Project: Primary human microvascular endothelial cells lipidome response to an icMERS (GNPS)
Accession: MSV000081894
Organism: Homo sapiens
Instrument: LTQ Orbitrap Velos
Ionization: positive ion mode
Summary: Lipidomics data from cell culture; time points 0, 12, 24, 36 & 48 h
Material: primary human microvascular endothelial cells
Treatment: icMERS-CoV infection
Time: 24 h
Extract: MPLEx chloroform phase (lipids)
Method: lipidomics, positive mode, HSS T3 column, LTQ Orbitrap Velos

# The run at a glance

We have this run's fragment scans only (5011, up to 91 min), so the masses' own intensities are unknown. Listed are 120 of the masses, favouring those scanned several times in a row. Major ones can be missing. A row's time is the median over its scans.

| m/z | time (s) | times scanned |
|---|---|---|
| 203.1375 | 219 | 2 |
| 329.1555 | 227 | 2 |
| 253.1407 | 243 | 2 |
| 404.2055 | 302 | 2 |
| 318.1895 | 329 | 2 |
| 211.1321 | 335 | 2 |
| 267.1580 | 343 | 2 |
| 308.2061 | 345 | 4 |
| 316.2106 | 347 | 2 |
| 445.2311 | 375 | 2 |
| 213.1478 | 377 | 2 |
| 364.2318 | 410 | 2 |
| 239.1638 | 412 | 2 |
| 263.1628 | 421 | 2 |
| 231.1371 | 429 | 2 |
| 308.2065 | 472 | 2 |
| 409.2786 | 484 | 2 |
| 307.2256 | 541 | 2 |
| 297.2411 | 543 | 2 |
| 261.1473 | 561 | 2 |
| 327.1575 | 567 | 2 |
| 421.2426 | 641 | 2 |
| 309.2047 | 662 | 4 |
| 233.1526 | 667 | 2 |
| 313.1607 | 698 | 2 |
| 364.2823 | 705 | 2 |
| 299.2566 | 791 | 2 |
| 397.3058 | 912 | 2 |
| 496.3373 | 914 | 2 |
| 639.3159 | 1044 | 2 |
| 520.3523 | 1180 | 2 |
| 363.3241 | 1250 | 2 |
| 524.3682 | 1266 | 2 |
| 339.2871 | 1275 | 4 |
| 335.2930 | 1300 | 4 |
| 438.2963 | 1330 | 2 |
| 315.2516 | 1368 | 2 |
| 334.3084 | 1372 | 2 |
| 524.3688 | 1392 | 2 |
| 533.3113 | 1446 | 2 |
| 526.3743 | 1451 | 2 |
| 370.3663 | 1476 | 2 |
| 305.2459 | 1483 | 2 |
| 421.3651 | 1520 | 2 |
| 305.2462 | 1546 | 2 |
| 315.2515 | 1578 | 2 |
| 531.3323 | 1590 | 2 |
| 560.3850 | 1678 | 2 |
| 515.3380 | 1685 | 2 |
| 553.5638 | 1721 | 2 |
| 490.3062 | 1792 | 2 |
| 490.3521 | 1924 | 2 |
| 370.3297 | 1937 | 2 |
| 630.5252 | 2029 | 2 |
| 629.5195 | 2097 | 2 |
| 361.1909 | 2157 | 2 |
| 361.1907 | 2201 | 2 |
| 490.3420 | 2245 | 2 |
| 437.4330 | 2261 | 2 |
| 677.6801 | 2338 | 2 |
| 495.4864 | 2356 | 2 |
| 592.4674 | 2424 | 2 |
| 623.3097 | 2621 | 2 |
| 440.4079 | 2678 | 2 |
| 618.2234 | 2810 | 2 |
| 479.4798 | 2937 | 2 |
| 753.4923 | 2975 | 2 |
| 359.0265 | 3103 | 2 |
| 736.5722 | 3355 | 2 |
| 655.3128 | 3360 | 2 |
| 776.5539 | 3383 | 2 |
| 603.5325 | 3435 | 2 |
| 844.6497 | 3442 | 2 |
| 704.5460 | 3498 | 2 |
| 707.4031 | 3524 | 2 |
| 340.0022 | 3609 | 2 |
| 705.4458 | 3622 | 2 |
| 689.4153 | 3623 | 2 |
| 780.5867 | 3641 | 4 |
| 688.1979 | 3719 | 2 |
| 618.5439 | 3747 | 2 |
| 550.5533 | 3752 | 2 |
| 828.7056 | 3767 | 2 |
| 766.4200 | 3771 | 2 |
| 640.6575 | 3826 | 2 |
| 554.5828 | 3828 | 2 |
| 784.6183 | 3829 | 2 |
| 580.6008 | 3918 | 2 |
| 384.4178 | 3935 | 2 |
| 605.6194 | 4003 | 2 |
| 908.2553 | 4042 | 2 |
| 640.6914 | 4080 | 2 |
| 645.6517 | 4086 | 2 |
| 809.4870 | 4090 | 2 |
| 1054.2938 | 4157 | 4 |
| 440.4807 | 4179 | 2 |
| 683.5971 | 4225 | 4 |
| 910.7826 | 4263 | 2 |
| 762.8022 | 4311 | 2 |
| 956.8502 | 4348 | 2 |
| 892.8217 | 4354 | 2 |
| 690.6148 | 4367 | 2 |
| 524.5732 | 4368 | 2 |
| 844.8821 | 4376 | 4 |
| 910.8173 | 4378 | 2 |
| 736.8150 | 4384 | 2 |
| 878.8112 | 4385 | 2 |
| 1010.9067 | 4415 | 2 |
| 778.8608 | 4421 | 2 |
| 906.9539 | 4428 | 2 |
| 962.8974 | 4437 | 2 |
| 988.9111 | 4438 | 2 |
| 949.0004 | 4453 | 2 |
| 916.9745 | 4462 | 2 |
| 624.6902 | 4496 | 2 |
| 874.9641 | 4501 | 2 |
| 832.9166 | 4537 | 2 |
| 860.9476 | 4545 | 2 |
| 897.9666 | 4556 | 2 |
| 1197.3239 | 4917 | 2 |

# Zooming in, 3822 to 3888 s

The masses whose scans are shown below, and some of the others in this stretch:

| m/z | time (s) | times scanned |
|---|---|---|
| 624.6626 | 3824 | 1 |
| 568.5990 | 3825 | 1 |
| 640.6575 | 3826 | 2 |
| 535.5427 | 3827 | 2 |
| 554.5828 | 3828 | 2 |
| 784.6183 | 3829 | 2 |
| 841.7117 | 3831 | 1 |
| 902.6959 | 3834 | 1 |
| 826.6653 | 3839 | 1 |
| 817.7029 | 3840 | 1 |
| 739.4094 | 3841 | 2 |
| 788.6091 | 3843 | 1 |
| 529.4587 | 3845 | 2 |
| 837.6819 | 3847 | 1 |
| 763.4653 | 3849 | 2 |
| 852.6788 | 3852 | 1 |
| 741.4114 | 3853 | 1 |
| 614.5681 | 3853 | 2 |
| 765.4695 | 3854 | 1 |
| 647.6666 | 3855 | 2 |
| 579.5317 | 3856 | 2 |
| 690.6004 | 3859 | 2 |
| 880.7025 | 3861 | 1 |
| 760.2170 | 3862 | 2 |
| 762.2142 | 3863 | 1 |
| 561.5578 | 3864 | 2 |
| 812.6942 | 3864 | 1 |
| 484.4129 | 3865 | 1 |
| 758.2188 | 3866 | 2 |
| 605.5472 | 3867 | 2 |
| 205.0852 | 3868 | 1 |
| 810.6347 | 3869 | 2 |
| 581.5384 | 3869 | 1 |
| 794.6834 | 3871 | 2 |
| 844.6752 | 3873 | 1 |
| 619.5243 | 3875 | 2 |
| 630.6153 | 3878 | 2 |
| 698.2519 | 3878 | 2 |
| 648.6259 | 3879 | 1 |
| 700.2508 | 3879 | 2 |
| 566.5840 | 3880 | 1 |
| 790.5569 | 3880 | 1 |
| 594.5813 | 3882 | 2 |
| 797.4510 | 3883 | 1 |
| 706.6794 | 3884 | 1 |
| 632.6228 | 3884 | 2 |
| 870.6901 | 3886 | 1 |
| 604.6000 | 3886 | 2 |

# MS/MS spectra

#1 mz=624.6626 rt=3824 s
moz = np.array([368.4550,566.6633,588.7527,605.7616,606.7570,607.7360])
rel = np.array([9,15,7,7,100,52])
Reads as inorganic or metal-containing ion.

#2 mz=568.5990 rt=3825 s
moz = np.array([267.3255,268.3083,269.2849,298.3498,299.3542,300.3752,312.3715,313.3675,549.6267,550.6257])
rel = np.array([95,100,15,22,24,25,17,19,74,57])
Best ion formula, uncertain: C37H78NO2+. A better scan would help confirm this.

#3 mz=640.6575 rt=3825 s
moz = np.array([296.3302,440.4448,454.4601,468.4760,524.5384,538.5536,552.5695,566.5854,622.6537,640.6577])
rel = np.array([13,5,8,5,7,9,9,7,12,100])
Best ion formula, uncertain: C41H86NO3+. Another ion of the same compound would help confirm this.
Peak formulas, by exact mass:
- 296.3302 = C20H42N+
- 440.4448 = C28H58NO2+
- 454.4601 = C29H60NO2+
- 468.4760 = C30H62NO2+
- 524.5384 = C34H70NO2+
- 538.5536 = C35H72NO2+
- 552.5695 = C36H74NO2+ loss of C5H12O
- 566.5854 = C37H76NO2+ loss of C4H10O
- 640.6577 = precursor

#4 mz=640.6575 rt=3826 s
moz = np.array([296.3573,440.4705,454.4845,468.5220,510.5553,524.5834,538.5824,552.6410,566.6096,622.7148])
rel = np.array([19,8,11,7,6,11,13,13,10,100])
Reads as inorganic or metal-containing ion.

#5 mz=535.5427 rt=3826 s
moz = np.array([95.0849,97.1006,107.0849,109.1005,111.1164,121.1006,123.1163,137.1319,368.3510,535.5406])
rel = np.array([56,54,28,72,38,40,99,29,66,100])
C36H71O2+; most likely C36H70O2 as [M+H]+. No structure assigned.
Peak formulas, by exact mass:
- 95.0849 = C7H11+
- 97.1006 = C7H13+
- 107.0849 = C8H11+
- 109.1005 = C8H13+
- 111.1164 = C8H15+
- 121.1006 = C9H13+
- 123.1163 = C9H15+
- 137.1319 = C10H17+
- 535.5406 = precursor

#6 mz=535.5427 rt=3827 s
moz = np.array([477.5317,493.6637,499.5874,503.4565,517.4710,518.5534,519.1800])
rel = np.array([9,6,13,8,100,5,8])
Best ion formula, uncertain: C36H71O2+. A better scan would help confirm this.

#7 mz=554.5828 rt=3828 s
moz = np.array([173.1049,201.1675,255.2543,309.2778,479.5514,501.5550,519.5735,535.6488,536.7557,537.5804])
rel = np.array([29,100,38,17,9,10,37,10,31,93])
Best ion formula, uncertain: C36H76NO2+. A better scan would help confirm this.

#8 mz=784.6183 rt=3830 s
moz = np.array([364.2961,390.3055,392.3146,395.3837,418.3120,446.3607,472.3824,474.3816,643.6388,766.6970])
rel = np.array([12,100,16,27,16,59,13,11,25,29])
Best ion formula, uncertain: C45H87NO7P+.

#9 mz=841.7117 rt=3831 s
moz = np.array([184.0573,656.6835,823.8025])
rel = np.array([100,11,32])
Best ion formula, uncertain: C49H98N2O6P+. A better scan would help confirm this. Much of the strong signal is not assigned to this ion.

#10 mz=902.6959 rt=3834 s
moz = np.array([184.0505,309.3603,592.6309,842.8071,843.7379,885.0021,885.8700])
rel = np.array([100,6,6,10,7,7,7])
Best ion formula, uncertain: C54H97NO7P+. A better scan would help confirm this.
Peak formulas, by exact mass:
- 184.0505 = C12H8O2+•

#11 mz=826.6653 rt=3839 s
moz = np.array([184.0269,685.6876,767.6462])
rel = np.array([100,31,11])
Best ion formula, uncertain: C48H93NO7P+.
Peak formulas, by exact mass:
- 184.0269 = C8H9O3P+•

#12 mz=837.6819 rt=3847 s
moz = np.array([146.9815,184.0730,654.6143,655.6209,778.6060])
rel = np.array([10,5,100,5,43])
C47H95N2NaO6P+; most likely C47H95N2O6P as [M+Na]+. No structure assigned. Class: Sphingolipids.
Peak formulas, by exact mass:
- 146.9815 = C2H5NaO4P+
- 778.6060 = C44H86NNaO6P+ loss of C3H9N

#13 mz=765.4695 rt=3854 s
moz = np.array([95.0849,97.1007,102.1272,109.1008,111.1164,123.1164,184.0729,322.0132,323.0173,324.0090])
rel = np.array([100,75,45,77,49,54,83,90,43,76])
Small ions: 123.1164 C9H15+, 111.1164 C8H15+, 109.1008 C8H13+, 102.1272 C6H16N+, 97.1007 C7H13+, 95.0849 C7H11+.

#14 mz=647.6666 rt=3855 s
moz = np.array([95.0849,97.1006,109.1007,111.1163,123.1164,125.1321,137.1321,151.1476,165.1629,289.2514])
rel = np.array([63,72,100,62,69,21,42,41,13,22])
Candidate ion formulas, none certain: C44H87O2+, score 0.87. Top candidate: [M+H]+ of C44H86O2. Assuming C44H87O2+: assigned product ions: 165.1629 C12H21+, 151.1476 C11H19+, 137.1321 C10H17+, 125.1321 C9H17+, 123.1164 C9H15+, 111.1163 C8H15+, 109.1007 C8H13+, 97.1006 C7H13+, 95.0849 C7H11+.

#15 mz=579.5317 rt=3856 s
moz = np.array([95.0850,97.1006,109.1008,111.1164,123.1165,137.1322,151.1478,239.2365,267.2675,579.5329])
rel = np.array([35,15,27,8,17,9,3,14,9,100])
Best ion formula, uncertain: C37H71O4+.
Peak formulas, by exact mass:
- 95.0850 = C7H11+
- 97.1006 = C7H13+
- 109.1008 = C8H13+
- 111.1164 = C8H15+
- 123.1165 = C9H15+
- 137.1322 = C10H17+
- 151.1478 = C11H19+
- 239.2365 = C16H31O+
- 267.2675 = C18H35O+
- 579.5329 = precursor

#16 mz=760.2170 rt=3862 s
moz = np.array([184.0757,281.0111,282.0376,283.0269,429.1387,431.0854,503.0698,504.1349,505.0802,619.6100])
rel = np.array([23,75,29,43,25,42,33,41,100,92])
Reads as siloxane background ion. A better scan would help confirm this.

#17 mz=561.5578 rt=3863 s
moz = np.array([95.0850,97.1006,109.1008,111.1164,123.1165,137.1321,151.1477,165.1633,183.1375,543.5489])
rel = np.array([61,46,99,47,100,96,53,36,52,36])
Best ion formula, uncertain: C38H73O2+.
Peak formulas, by exact mass:
- 95.0850 = C7H11+
- 97.1006 = C7H13+
- 109.1008 = C8H13+
- 111.1164 = C8H15+
- 123.1165 = C9H15+
- 137.1321 = C10H17+
- 151.1477 = C11H19+
- 165.1633 = C12H21+
- 183.1375 = C11H19O2+
- 543.5489 = C38H71O+ loss of H2O

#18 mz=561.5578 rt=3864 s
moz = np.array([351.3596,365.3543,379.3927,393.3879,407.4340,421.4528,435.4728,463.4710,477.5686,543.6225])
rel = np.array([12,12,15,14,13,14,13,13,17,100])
Best ion formula, uncertain: C38H73O2+. A better scan would help confirm this. Much of the strong signal is not assigned to this ion.

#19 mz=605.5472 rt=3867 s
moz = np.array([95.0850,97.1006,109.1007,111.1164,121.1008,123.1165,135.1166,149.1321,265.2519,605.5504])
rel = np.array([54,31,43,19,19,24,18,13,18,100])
C39H73O4+; most likely C39H74O5 as [M+H-H2O]+. No structure assigned.
Peak formulas, by exact mass:
- 95.0850 = C7H11+
- 97.1006 = C7H13+
- 109.1007 = C8H13+
- 111.1164 = C8H15+
- 121.1008 = C9H13+
- 123.1165 = C9H15+
- 135.1166 = C10H15+
- 149.1321 = C11H17+
- 265.2519 = C18H33O+
- 605.5504 = precursor

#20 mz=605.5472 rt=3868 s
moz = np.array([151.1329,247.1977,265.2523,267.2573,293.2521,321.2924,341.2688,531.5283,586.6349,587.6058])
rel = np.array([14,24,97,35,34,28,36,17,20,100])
Best ion formula, uncertain: C39H73O4+.

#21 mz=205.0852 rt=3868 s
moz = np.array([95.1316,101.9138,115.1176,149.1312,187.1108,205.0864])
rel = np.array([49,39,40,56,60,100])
Best ion formula, uncertain: C12H13O3+. A better scan would help confirm this.

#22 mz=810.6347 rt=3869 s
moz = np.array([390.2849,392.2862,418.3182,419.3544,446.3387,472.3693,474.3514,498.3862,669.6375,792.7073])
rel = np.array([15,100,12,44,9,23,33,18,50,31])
Best ion formula, uncertain: C47H89NO7P+.

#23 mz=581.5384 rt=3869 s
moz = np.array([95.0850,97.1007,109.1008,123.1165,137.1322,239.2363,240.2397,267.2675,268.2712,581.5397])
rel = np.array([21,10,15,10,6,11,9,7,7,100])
Small ions: 137.1322 C10H17+, 123.1165 C9H15+, 109.1008 C8H13+, 97.1007 C7H13+, 95.0850 C7H11+. Candidate ion formulas, none certain: C39H69N2O+, score 0.10.

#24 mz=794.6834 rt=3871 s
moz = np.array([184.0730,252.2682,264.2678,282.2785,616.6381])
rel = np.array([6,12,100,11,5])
C48H92NO7+; most likely C48H93NO8 as [M+H-H2O]+. No structure assigned. Class: Sphingolipids.
Peak formulas, by exact mass:
- 252.2682 = C17H34N+
- 264.2678 = C18H34N+
- 282.2785 = C18H36NO+
- 616.6381 = C42H82NO+

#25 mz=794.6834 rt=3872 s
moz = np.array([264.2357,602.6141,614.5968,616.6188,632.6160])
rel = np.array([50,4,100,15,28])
C48H92NO7+; most likely C48H93NO8 as [M+H-H2O]+. No structure assigned. Class: Sphingolipids. A better scan would help confirm this.
Peak formulas, by exact mass:
- 614.5968 = C42H78O2+•

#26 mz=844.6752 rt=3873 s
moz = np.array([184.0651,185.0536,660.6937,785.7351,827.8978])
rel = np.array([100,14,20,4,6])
Best ion formula, uncertain: C48H95NO8P+. A better scan would help confirm this.

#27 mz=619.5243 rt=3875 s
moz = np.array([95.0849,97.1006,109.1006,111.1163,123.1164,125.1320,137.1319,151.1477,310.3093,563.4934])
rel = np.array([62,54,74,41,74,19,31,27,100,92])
Best ion formula, uncertain: C37H72NaO5+. The call may need more than this one scan.
Peak formulas, by exact mass:
- 95.0849 = C7H11+
- 97.1006 = C7H13+
- 109.1006 = C8H13+
- 111.1163 = C8H15+
- 123.1164 = C9H15+
- 125.1320 = C9H17+
- 137.1319 = C10H17+
- 151.1477 = C11H19+

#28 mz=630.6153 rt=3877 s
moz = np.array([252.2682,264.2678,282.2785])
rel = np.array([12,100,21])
Tentatively the lipid Cer 42:2;O2 (C42H81NO3, [M+H-H2O]+).
Peak formulas, by exact mass:
- 252.2682 = C17H34N+
- 264.2678 = C18H34N+
- 282.2785 = C18H36NO+

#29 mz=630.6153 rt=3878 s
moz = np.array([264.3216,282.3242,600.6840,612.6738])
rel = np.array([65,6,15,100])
The ion is C42H80NO2+. A better scan would help confirm this. Much of the strong signal is not assigned to this ion.

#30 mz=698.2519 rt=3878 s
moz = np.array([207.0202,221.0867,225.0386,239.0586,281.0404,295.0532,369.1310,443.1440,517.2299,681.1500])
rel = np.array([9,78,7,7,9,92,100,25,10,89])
Reads as siloxane background ion. A better scan would help confirm this.

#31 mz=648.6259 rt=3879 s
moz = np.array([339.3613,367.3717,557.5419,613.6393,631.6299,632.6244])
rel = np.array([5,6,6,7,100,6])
Best ion formula, uncertain: C42H82NO3+.

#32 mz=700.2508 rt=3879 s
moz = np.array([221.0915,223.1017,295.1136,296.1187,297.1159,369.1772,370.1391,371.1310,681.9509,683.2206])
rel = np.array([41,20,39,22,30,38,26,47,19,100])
Reads as siloxane background ion. A better scan would help confirm this.

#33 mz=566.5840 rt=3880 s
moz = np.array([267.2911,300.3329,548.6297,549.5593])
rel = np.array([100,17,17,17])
Best ion formula, uncertain: C37H76NO2+. A better scan would help confirm this.
Peak formulas, by exact mass:
- 549.5593 = C37H73O2+ loss of NH3

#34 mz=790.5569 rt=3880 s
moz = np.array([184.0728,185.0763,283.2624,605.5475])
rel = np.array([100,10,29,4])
C42H81NO10P+; most likely C42H80NO10P as [M+H]+. No structure assigned. Class: Glycerophospholipids.
Peak formulas, by exact mass:
- 184.0728 = C5H15NO4P+
- 283.2624 = C18H35O2+
- 605.5475 = C39H73O4+

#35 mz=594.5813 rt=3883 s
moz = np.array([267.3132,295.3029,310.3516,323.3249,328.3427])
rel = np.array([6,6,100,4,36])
The ion is C38H76NO3+. A better scan would help confirm this. Much of the strong signal is not assigned to this ion.

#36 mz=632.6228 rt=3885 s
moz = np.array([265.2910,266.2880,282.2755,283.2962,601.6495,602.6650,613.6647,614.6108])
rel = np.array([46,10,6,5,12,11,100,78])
Best ion formula, uncertain: C42H80NO2+. The selected precursor is its M+2 isotope peak.

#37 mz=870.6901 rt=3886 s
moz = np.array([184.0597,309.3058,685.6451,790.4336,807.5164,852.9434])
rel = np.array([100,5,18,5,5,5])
C50H97NO8P+; most likely C50H96NO8P as [M+H]+. No structure assigned. A better scan would help confirm this.
Peak formulas, by exact mass:
- 184.0597 = C8H10NO4+
- 685.6451 = C46H85O3+

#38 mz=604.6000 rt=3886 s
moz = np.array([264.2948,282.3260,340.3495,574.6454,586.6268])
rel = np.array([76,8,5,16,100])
Best ion formula, uncertain: C40H78NO2+. A better scan would help confirm this. Much of the strong signal is not assigned to this ion.

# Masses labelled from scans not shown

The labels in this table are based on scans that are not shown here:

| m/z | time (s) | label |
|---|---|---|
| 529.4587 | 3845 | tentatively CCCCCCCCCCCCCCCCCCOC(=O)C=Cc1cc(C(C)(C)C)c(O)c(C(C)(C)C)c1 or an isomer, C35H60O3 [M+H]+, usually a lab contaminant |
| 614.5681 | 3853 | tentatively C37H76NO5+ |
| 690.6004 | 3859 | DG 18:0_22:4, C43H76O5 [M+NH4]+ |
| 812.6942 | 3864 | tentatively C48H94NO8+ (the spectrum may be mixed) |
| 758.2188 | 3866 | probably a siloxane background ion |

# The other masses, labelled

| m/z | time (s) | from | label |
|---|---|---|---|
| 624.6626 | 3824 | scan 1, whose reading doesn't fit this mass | unknown |
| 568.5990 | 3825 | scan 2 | tentatively C37H78NO2+ |
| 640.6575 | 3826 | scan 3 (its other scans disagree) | tentatively C41H86NO3+ |
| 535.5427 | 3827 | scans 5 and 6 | probably C36H70O2 [M+H]+ |
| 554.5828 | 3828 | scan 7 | tentatively C36H76NO2+ |
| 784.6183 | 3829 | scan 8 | tentatively C45H87NO7P+ |
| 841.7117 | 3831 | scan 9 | tentatively C49H98N2O6P+ (the spectrum may be mixed) |
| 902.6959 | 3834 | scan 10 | tentatively C54H97NO7P+ |
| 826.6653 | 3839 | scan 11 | tentatively C48H93NO7P+ |
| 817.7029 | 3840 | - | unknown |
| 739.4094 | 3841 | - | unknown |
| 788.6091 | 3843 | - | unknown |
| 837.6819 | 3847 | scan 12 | probably C47H95N2O6P [M+Na]+ |
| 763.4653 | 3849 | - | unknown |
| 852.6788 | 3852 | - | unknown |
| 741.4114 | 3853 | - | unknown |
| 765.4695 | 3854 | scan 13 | unknown |
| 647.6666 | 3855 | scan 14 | unknown |
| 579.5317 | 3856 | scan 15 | tentatively C37H71O4+ |
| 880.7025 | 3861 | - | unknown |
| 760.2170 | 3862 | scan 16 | probably a siloxane background ion |
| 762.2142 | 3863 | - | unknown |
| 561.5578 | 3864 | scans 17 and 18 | tentatively C38H73O2+ |
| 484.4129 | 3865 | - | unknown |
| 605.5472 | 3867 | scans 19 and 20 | probably C39H74O5 [M+H-H2O]+ |
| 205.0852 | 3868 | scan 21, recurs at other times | tentatively C12H13O3+ (perhaps background, or a peak's tail) |
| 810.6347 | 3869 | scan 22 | tentatively C47H89NO7P+ |
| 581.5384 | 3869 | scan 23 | unknown |
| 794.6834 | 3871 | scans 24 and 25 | probably C48H93NO8 [M+H-H2O]+ |
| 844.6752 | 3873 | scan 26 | tentatively C48H95NO8P+ |
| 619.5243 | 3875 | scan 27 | tentatively C37H72NaO5+ |
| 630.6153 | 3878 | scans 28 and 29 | tentatively Cer 42:2;O2, C42H81NO3 [M+H-H2O]+ |
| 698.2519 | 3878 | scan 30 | probably a siloxane background ion |
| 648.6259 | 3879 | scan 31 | tentatively C42H82NO3+ |
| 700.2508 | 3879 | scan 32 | probably a siloxane background ion |
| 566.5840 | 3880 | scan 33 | tentatively C37H76NO2+ |
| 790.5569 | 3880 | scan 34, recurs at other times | probably C42H80NO10P [M+H]+ (perhaps background, or a peak's tail) |
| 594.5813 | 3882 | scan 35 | probably C38H76NO3+ (the spectrum may be mixed) |
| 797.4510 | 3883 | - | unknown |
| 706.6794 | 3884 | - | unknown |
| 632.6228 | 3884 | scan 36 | perhaps an isotope peak of C42H80NO2+ |
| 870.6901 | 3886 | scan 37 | probably C50H96NO8P [M+H]+ |
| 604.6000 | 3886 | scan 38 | tentatively C40H78NO2+ (the spectrum may be mixed) |